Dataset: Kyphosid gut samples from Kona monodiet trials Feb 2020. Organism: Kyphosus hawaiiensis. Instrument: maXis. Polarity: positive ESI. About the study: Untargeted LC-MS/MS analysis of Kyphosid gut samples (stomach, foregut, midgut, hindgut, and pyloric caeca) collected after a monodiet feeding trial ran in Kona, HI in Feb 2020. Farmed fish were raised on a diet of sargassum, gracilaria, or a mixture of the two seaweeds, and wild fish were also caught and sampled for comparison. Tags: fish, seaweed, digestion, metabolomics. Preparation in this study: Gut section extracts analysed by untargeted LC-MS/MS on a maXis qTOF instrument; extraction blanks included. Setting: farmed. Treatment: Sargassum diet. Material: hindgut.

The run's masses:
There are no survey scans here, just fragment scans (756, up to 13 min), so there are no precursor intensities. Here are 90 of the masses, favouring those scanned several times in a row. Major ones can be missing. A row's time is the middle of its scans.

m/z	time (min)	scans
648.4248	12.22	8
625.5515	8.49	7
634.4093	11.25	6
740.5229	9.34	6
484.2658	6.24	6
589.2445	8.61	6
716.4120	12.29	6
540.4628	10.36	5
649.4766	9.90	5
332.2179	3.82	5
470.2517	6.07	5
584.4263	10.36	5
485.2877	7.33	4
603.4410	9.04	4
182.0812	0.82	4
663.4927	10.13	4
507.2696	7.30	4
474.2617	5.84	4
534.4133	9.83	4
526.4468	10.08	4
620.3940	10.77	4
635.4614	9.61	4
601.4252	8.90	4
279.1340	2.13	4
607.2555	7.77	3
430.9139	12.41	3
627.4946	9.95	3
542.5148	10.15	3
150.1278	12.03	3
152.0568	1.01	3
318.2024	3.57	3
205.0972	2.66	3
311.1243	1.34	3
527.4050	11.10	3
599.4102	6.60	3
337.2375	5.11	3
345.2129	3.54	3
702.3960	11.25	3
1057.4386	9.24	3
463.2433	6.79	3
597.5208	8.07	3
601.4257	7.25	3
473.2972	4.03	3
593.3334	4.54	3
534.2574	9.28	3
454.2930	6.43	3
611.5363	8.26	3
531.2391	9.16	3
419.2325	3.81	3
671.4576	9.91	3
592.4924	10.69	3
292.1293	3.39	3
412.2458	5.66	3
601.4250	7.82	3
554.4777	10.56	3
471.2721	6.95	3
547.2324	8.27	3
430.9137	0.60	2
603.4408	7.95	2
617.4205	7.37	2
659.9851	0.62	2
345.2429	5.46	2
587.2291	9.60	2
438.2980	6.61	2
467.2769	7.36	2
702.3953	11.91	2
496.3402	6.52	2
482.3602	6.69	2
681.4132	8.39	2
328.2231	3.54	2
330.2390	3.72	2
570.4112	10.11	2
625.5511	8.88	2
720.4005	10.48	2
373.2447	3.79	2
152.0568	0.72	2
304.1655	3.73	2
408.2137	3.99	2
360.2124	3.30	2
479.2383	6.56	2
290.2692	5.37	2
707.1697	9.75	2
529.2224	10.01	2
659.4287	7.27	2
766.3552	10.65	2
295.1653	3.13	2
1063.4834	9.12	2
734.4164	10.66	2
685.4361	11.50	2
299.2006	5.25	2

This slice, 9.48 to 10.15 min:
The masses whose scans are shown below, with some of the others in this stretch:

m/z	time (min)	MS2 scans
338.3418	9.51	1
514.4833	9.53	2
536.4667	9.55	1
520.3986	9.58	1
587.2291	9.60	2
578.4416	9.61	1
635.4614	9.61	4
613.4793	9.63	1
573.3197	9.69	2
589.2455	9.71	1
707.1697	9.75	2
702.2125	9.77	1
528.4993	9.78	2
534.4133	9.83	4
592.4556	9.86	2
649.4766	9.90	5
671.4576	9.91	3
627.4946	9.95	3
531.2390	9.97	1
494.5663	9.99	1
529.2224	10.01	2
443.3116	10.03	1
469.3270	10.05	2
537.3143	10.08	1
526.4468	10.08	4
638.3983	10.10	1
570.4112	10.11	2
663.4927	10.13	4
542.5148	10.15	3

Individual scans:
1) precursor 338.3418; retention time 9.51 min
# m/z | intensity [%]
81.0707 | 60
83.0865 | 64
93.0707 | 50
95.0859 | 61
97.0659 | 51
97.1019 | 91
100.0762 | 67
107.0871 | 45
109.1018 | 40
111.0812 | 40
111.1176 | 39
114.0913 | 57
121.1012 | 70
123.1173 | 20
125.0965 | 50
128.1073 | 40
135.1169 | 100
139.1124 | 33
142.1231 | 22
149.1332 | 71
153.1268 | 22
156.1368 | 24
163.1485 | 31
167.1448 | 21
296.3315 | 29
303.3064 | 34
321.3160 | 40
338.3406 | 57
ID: A weak lead: FA 22:1 amide, C22H43NO, [M+H]+. (p = 0.51).
Assigned peaks:
  81.0707 = C6H9+
  83.0865 = C6H11+
  93.0707 = C7H9+
  95.0859 = C7H11+
  97.0659 = C6H9O+
  97.1019 = C7H13+
  100.0762 = C5H10NO+
  109.1018 = C8H13+
  111.0812 = C7H11O+
  111.1176 = C8H15+
  114.0913 = C6H12NO+
  121.1012 = C9H13+
  123.1173 = C9H15+
  125.0965 = C8H13O+
  128.1073 = C7H14NO+
  135.1169 = C10H15+
  139.1124 = C9H15O+ loss of C13H29N
  142.1231 = C8H16NO+ loss of C14H28
  149.1332 = C11H17+
  153.1268 = C10H17O+ loss of C12H27N
  163.1485 = C12H19+
  296.3315 = C20H42N+ loss of C2H2O
  303.3064 = C22H39+ loss of H2O + NH3
  321.3160 = C22H41O+ loss of NH3
  338.3406 = C22H44NO+ (precursor)

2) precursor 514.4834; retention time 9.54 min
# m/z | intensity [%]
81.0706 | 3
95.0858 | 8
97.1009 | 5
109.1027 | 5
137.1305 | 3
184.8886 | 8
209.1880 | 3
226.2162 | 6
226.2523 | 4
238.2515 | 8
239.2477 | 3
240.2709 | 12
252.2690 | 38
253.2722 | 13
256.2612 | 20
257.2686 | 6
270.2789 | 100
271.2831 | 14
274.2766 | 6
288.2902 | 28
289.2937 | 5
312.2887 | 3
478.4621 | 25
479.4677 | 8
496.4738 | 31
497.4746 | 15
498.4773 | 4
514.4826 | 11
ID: Likely formula C31H63NO4 ([M+H]+, ion C31H64NO4+). (p = 0.97). Likely class: Sphingolipids.
Assigned peaks:
  95.0858 = C7H11+
  97.1009 = C7H13+
  226.2162 = C14H28NO+
  252.2690 = C17H34N+
  270.2789 = C17H36NO+
  288.2902 = C17H38NO2+
  478.4621 = C31H60NO2+ loss of 2 H2O
  496.4738 = C31H62NO3+ loss of H2O
  514.4826 = C31H64NO4+ (precursor)

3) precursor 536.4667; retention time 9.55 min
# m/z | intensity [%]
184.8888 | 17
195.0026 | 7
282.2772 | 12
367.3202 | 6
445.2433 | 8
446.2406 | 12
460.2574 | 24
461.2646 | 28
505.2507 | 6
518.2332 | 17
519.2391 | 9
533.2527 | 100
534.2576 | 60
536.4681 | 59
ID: Appears at about the same time as scan 2, and together they fit one molecule, C31H63NO4, as [M+H]+ there and [M+Na]+ here. The ion is then C31H63NNaO4+.

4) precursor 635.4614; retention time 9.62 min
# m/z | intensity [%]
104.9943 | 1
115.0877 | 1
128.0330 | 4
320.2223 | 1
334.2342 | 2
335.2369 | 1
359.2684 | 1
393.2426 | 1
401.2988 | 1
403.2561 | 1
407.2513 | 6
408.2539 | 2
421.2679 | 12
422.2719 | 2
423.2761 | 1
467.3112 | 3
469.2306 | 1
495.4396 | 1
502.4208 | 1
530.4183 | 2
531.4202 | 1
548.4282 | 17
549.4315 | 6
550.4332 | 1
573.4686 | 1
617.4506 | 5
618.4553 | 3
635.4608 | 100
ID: Likely formula C34H64N2O7 ([M+Na]+, ion C34H64N2NaO7+). (p = 0.96). Likely class: Carboxylic acids and derivatives.
Assigned peaks:
  128.0330 = C3H7NNaO3+
  320.2223 = C19H30NO3+
  335.2369 = C24H31O+
  401.2988 = C19H42N2NaO5+
  407.2513 = C20H36N2NaO5+
  421.2679 = C21H38N2NaO5+
  530.4183 = C31H57NNaO4+ loss of C3H7NO3
  548.4282 = C31H59NNaO5+ loss of C3H5NO2
  617.4506 = C34H62N2NaO6+ loss of H2O
  635.4608 = C34H64N2NaO7+ (precursor)
Candidates for C34H64N2O7 [M+Na]+, with the chance of each:
  CC(C)CCCCCCCCCCC(CC(=O)NCC(=O)NC(CO)C(=O)O)OC(=O)CCCCCCCCCC(C)C (in silico), p=0.07
  CCCCCCCCCCCCC(=O)OC(CCCCCCCC)CCCCCCC(=O)NCC(=O)NC(CO)C(=O)O, p=0.06
  CC(C)CCCCCCCCCCC(=O)OC(CCCCCCCCCC(C)C)CC(=O)NCC(=O)NC(CO)C(=O)O (in silico), p=0.04
  CCCCCCCCCCCCCC(=O)OC(CCCCCCC)CCCCCCC(=O)NCC(=O)NC(CO)C(=O)O, p=0.04
  other, p=0.79

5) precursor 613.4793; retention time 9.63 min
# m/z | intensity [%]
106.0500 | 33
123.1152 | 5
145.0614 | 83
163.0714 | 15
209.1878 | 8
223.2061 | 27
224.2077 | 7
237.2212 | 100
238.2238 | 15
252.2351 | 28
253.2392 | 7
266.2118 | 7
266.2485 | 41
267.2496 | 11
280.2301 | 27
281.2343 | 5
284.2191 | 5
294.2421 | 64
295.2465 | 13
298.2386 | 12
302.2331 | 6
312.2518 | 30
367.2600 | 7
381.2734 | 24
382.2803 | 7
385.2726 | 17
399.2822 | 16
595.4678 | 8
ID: Appears at about the same time as scan 4, and the two masses fit one molecule, C34H64N2O7, as [M+Na]+ there and [M+H]+ here. So this ion is probably C34H65N2O7+.
Assigned peaks:
  106.0500 = C3H8NO3+
  145.0614 = C5H9N2O3+
  163.0714 = C5H11N2O4+
  223.2061 = C15H27O+
  237.2212 = C16H29O+
  266.2118 = C16H28NO2+
  266.2485 = C17H32NO+
  298.2386 = C17H32NO3+
  302.2331 = C16H32NO4+
  367.2600 = C20H35N2O4+
  382.2803 = C18H40NO7+
  595.4678 = C34H63N2O6+ loss of H2O
Candidates for C34H64N2O7 [M+H]+, with the chance of each:
  CCCCCCCCCCCCCC(=O)OC(CCCCCCC)CCCCCCC(=O)NCC(=O)NC(CO)C(=O)O, p=0.07
  CCCCCCCCCCCCC(=O)OC(CCCCCCCC)CCCCCCC(=O)NCC(=O)NC(CO)C(=O)O, p=0.03
  CC(C)CCCCCCCCCCC(=O)OC(CCCCCCCCCC(C)C)CC(=O)NCC(=O)NC(CO)C(=O)O (in silico), p=0.03
  other, p=0.87

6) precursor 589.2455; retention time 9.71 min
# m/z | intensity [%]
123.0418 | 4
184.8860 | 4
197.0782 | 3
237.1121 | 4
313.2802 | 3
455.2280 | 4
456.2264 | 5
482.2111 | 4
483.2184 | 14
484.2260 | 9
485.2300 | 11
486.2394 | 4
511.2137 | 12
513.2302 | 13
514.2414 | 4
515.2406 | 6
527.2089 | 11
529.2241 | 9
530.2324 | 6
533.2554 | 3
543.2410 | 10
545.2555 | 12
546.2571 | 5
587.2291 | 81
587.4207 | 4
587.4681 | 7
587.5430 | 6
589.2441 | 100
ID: Ion formula probably C35H33N4O5+.

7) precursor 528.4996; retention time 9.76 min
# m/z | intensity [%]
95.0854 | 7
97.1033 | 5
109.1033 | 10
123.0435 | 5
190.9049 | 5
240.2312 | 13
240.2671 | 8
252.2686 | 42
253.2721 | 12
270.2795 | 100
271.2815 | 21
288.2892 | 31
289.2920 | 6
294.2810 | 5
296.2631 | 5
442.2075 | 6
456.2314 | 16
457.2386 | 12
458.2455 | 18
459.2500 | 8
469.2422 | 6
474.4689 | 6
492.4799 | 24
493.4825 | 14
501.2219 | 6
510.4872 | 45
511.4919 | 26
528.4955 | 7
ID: A weak lead: Cer 32:0;O3, C32H65NO4, [M+H]+.

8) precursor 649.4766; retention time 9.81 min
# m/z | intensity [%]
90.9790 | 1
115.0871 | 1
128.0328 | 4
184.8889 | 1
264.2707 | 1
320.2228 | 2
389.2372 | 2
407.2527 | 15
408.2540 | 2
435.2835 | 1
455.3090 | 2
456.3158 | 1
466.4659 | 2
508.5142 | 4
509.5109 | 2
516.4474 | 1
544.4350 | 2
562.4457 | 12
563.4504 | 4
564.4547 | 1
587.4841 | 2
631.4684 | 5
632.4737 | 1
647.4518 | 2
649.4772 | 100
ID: Likely formula C35H66N2O7 ([M+Na]+, ion C35H66N2NaO7+). (p = 0.94). Likely class: Carboxylic acids and derivatives.
Assigned peaks:
  90.9790 = C3NaO2+
  115.0871 = C5H11N2O+
  128.0328 = C3H7NNaO3+
  320.2228 = C19H30NO3+
  407.2527 = C20H36N2NaO5+
  435.2835 = C22H40N2NaO5+
  455.3090 = C22H44N2NaO6+ loss of C13H22O
  544.4350 = C32H59NNaO4+ loss of C3H7NO3
  562.4457 = C32H61NNaO5+ loss of C3H5NO2
  631.4684 = C35H64N2NaO6+ loss of H2O
  649.4772 = C35H66N2NaO7+ (precursor)
Candidates for C35H66N2O7 [M+Na]+, with the chance of each:
  CCCCCCCCCCCCCCC(=O)OC(CCCCCCC)CCCCCCC(=O)NCC(=O)NC(CO)C(=O)O, p=0.11
  CC(C)CCCCCCCCCCCC(=O)OC(CCCCCCCCCC(C)C)CC(=O)NCC(=O)NC(CO)C(=O)O (in silico), p=0.10
  NAGlySer 14:0/16:0, CCCCCCCCCCCCCC(=O)OC(CCCCCCCC)CCCCCCC(=O)NCC(=O)NC(CO)C(=O)O, p=0.05
  other, p=0.74

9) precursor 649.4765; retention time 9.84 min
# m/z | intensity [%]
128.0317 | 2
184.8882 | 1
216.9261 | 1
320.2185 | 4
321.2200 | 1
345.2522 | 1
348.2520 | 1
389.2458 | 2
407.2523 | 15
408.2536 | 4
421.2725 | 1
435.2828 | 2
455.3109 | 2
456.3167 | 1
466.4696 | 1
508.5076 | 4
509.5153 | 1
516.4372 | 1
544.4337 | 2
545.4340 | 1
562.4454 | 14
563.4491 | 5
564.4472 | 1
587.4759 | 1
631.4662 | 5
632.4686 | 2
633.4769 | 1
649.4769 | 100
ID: Likely formula C35H66N2O7 ([M+Na]+, ion C35H66N2NaO7+). (p = 0.96). Likely class: Carboxylic acids and derivatives.
Assigned peaks:
  128.0317 = C3H7NNaO3+
  345.2522 = C19H34N2NaO2+
  348.2520 = C19H35NNaO3+
  407.2523 = C20H36N2NaO5+
  435.2828 = C22H40N2NaO5+
  455.3109 = C22H44N2NaO6+ loss of C13H22O
  544.4337 = C32H59NNaO4+ loss of C3H7NO3
  545.4340 = C33H57N2O4+
  562.4454 = C32H61NNaO5+ loss of C3H5NO2
  587.4759 = C34H64N2NaO4+ loss of CH2O3
  631.4662 = C35H64N2NaO6+ loss of H2O
  649.4769 = C35H66N2NaO7+ (precursor)
Candidates for C35H66N2O7 [M+Na]+, with the chance of each:
  CCCCCCCCCCCCCCC(=O)OC(CCCCCCC)CCCCCCC(=O)NCC(=O)NC(CO)C(=O)O, p=0.09
  CC(C)CCCCCCCCCCCC(=O)OC(CCCCCCCCCC(C)C)CC(=O)NCC(=O)NC(CO)C(=O)O (in silico), p=0.07
  NAGlySer 14:0/16:0, CCCCCCCCCCCCCC(=O)OC(CCCCCCCC)CCCCCCC(=O)NCC(=O)NC(CO)C(=O)O, p=0.07
  CC(C)CCCCCCCCCCC(=O)OC(CCCCCCCCCCC(C)C)CC(=O)NCC(=O)NC(CO)C(=O)O (in silico), p=0.05
  other, p=0.72

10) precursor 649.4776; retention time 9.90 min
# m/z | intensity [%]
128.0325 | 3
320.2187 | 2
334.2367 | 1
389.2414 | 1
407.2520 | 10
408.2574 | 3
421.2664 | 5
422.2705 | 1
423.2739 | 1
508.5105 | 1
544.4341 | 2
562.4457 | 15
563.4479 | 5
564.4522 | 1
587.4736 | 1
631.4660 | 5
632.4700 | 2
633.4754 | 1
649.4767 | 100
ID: Likely formula C35H66N2O7 ([M+Na]+, ion C35H66N2NaO7+). (p = 0.99). Likely class: Carboxylic acids and derivatives.
Assigned peaks:
  128.0325 = C3H7NNaO3+
  334.2367 = C18H33NNaO3+
  389.2414 = C20H34N2NaO4+
  407.2520 = C20H36N2NaO5+
  508.5105 = C33H66NO2+ loss of C2NNaO5
  544.4341 = C32H59NNaO4+ loss of C3H7NO3
  562.4457 = C32H61NNaO5+ loss of C3H5NO2
  631.4660 = C35H64N2NaO6+ loss of H2O
  649.4767 = C35H66N2NaO7+ (precursor)
Candidates for C35H66N2O7 [M+Na]+, with the chance of each:
  CCCCCCCCCCCCCCC(=O)OC(CCCCCCC)CCCCCCC(=O)NCC(=O)NC(CO)C(=O)O, p=0.09
  CC(C)CCCCCCCCCCCC(=O)OC(CCCCCCCCCC(C)C)CC(=O)NCC(=O)NC(CO)C(=O)O (in silico), p=0.07
  NAGlySer 14:0/16:0, CCCCCCCCCCCCCC(=O)OC(CCCCCCCC)CCCCCCC(=O)NCC(=O)NC(CO)C(=O)O, p=0.07
  CC(C)CCCCCCCCCCC(=O)OC(CCCCCCCCCCC(C)C)CC(=O)NCC(=O)NC(CO)C(=O)O (in silico), p=0.05
  other, p=0.72

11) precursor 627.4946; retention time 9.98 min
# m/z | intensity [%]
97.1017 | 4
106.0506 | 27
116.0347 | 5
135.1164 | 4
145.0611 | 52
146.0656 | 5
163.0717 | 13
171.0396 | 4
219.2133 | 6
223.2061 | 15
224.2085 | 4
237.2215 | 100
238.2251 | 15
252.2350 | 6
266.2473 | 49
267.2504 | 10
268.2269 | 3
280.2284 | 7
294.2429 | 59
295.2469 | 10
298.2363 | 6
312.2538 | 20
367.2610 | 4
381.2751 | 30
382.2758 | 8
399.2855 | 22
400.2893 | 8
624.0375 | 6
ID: Elutes with scan 8, and the two masses fit one molecule, C35H66N2O7, as [M+Na]+ there and [M+H]+ here. That would make the ion C35H67N2O7+.
Assigned peaks:
  97.1017 = C7H13+
  106.0506 = C3H8NO3+
  116.0347 = C4H6NO3+
  135.1164 = C10H15+
  145.0611 = C5H9N2O3+
  163.0717 = C5H11N2O4+
  171.0396 = C6H7N2O4+
  223.2061 = C15H27O+
  237.2215 = C16H29O+
  280.2284 = C17H30NO2+
  294.2429 = C18H32NO2+
  312.2538 = C18H34NO3+
  367.2610 = C20H35N2O4+
  381.2751 = C21H37N2O4+
  399.2855 = C21H39N2O5+
Candidates for C35H66N2O7 [M+H]+, with the chance of each:
  NAGlySer 14:0/16:0, CCCCCCCCCCCCCC(=O)OC(CCCCCCCC)CCCCCCC(=O)NCC(=O)NC(CO)C(=O)O, p=0.10
  CC(C)CCCCCCCCCCC(=O)OC(CCCCCCCCCCC(C)C)CC(=O)NCC(=O)NC(CO)C(=O)O (in silico), p=0.05
  CCCCCCCCCCCCCCC(=O)OC(CCCCCCC)CCCCCCC(=O)NCC(=O)NC(CO)C(=O)O, p=0.04
  CCCCCCCCCCCCCC(=O)OC(CCCCCCCCCCCCC)CC(=O)NCC(=O)NC(CO)C(=O)O (in silico), p=0.04
  other, p=0.77

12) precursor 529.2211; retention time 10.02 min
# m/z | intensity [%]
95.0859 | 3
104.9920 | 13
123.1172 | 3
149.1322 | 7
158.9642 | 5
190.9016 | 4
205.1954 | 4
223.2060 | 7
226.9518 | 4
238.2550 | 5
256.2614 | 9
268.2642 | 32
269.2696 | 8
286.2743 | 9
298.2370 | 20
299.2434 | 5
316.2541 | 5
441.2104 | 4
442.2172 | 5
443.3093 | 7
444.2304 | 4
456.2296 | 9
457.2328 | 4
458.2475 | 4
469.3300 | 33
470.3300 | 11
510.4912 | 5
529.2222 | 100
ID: By mass alone: 123.1172 C9H15+, 95.0859 C7H11+.

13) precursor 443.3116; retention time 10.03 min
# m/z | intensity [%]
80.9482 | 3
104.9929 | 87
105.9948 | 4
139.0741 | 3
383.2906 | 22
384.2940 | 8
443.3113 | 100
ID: Tentative formulas, best first: C23H43N2O6+ 0.31. Precursor loses C2H4O2 to 383.2906.

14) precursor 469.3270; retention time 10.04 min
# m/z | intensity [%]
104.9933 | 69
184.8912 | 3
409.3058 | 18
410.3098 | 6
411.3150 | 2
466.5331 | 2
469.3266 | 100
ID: Tentative formulas, best first: C25H45N2O6+ 0.27. Precursor loses C2H4O2 to 409.3058.

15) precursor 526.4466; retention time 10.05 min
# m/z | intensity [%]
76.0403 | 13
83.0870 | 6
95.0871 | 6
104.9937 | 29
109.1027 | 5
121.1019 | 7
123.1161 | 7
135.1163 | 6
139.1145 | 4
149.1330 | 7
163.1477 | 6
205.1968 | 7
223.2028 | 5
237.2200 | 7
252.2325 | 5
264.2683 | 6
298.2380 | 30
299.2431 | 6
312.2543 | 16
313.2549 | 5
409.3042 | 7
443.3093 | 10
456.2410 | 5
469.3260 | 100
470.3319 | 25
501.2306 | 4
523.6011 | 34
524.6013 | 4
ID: Ion formula C31H60NO5+; adduct and structure open. A better scan would help confirm this. Some main peaks are unassigned, so the spectrum may be mixed.

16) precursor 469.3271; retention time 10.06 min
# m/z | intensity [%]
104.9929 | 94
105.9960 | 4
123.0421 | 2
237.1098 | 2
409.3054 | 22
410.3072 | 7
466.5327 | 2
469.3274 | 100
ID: Tentative formulas, best first: C25H45N2O6+ 0.18.

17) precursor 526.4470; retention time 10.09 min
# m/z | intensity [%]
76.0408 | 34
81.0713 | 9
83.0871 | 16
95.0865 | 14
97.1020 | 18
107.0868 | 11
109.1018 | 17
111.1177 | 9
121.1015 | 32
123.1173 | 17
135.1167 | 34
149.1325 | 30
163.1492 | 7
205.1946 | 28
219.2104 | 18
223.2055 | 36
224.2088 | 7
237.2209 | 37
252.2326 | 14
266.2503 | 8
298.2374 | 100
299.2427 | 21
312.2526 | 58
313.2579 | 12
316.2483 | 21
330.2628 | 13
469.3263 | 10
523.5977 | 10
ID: Likely formula C31H59NO5 ([M+H]+, ion C31H60NO5+). (p = 0.96). Likely class: Carboxylic acids and derivatives.
Assigned peaks:
  95.0865 = C7H11+
  97.1020 = C7H13+
  109.1018 = C8H13+
  111.1177 = C8H15+
  121.1015 = C9H13+
  123.1173 = C9H15+
  135.1167 = C10H15+
  149.1325 = C11H17+
  163.1492 = C12H19+
  205.1946 = C15H25+
  219.2104 = C16H27+
  223.2055 = C15H27O+
  237.2209 = C16H29O+
  252.2326 = C16H30NO+
  316.2483 = C17H34NO4+

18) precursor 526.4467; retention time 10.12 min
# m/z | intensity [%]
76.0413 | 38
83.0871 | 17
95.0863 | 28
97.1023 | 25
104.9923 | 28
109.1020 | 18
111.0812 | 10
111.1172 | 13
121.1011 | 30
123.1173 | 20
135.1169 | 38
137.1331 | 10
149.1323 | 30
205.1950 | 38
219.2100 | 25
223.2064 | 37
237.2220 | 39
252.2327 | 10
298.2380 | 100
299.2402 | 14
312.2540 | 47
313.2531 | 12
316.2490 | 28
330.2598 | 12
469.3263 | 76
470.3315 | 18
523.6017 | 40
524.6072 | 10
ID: Likely formula C31H59NO5 ([M+H]+, ion C31H60NO5+). (p = 0.98). Likely class: Carboxylic acids and derivatives.
Assigned peaks:
  95.0863 = C7H11+
  97.1023 = C7H13+
  109.1020 = C8H13+
  111.0812 = C7H11O+
  111.1172 = C8H15+
  121.1011 = C9H13+
  123.1173 = C9H15+
  135.1169 = C10H15+
  137.1331 = C10H17+
  149.1323 = C11H17+
  205.1950 = C15H25+
  223.2064 = C15H27O+
  237.2220 = C16H29O+
  252.2327 = C16H30NO+
  298.2380 = C17H32NO3+
  312.2540 = C18H34NO3+
  316.2490 = C17H34NO4+
Candidates for C31H59NO5 [M+H]+, with the chance of each:
  2-(8-tetradecanoyloxypentadecanoylamino)acetic acid, CCCCCCCCCCCCCC(=O)OC(CCCCCCC)CCCCCCC(=O)NCC(=O)O, p=0.11
  CC(C)CCCCCCCCCCC(CC(=O)NCC(=O)O)OC(=O)CCCCCCCCCC(C)C (in silico), p=0.04
  2-(8-tridecanoyloxyhexadecanoylamino)acetic acid, CCCCCCCCCCCCC(=O)OC(CCCCCCCC)CCCCCCC(=O)NCC(=O)O, p=0.04
  CCCCCCCCCCCCCC(CC(=O)NCC(=O)O)OC(=O)CCCCCCCCCCCC (in silico), p=0.03
  CC(C)CCCCCCCCCCC(=O)OC(CCCCCCCCCC(C)C)CC(=O)NCC(=O)O (in silico), p=0.03
  other, p=0.75

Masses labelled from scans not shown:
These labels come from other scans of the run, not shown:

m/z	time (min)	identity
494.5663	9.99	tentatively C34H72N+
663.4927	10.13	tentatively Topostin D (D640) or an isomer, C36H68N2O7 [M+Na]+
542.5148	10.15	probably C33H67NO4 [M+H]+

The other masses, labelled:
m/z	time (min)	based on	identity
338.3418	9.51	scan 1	tentatively FA 22:1 amide, C22H43NO [M+H]+, usually a lab contaminant
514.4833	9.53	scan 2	probably C31H63NO4 [M+H]+
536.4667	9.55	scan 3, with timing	probably [M+Na]+ of the molecule that gives 514.4833 (C31H63NO4)
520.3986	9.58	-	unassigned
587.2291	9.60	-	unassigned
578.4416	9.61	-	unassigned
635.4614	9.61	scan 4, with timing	probably [M+Na]+ of the molecule that gives 613.4793 (C34H64N2O7)
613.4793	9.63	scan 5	probably C34H64N2O7 [M+H]+
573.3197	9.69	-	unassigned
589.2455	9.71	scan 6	tentatively C35H33N4O5+
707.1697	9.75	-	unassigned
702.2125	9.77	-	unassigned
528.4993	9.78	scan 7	tentatively Cer 32:0;O3, C32H65NO4 [M+H]+
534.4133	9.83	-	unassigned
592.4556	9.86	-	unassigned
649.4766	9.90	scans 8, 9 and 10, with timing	probably [M+Na]+ of the molecule that gives 627.4946 (C35H66N2O7)
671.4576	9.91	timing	probably [M+2Na-H]+ of the molecule that gives 627.4946 (C35H66N2O7)
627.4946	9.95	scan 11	probably C35H66N2O7 [M+H]+
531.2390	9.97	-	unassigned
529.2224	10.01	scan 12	unassigned
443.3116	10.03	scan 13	unassigned
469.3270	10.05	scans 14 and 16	unassigned
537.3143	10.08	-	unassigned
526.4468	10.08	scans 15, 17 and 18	probably C31H59NO5 [M+H]+
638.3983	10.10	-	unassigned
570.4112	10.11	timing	probably [M+2Na-H]+ of the molecule that gives 526.4468 (C31H59NO5)

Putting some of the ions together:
- At 9.53 min, 2 masses probably come from one molecule, C31H63NO4: 514.4833 [M+H]+ and 536.4667 [M+Na]+.
- At 9.63 min, 2 masses probably come from one molecule, C34H64N2O7: 613.4793 [M+H]+ and 635.4614 [M+Na]+.
- At 9.95 min, 3 masses probably come from one molecule, C35H66N2O7: 627.4946 [M+H]+, 649.4766 [M+Na]+ and 671.4576 [M+2Na-H]+.
- At 10.08 min, 2 masses probably come from one molecule, C31H59NO5: 526.4468 [M+H]+ and 570.4112 [M+2Na-H]+.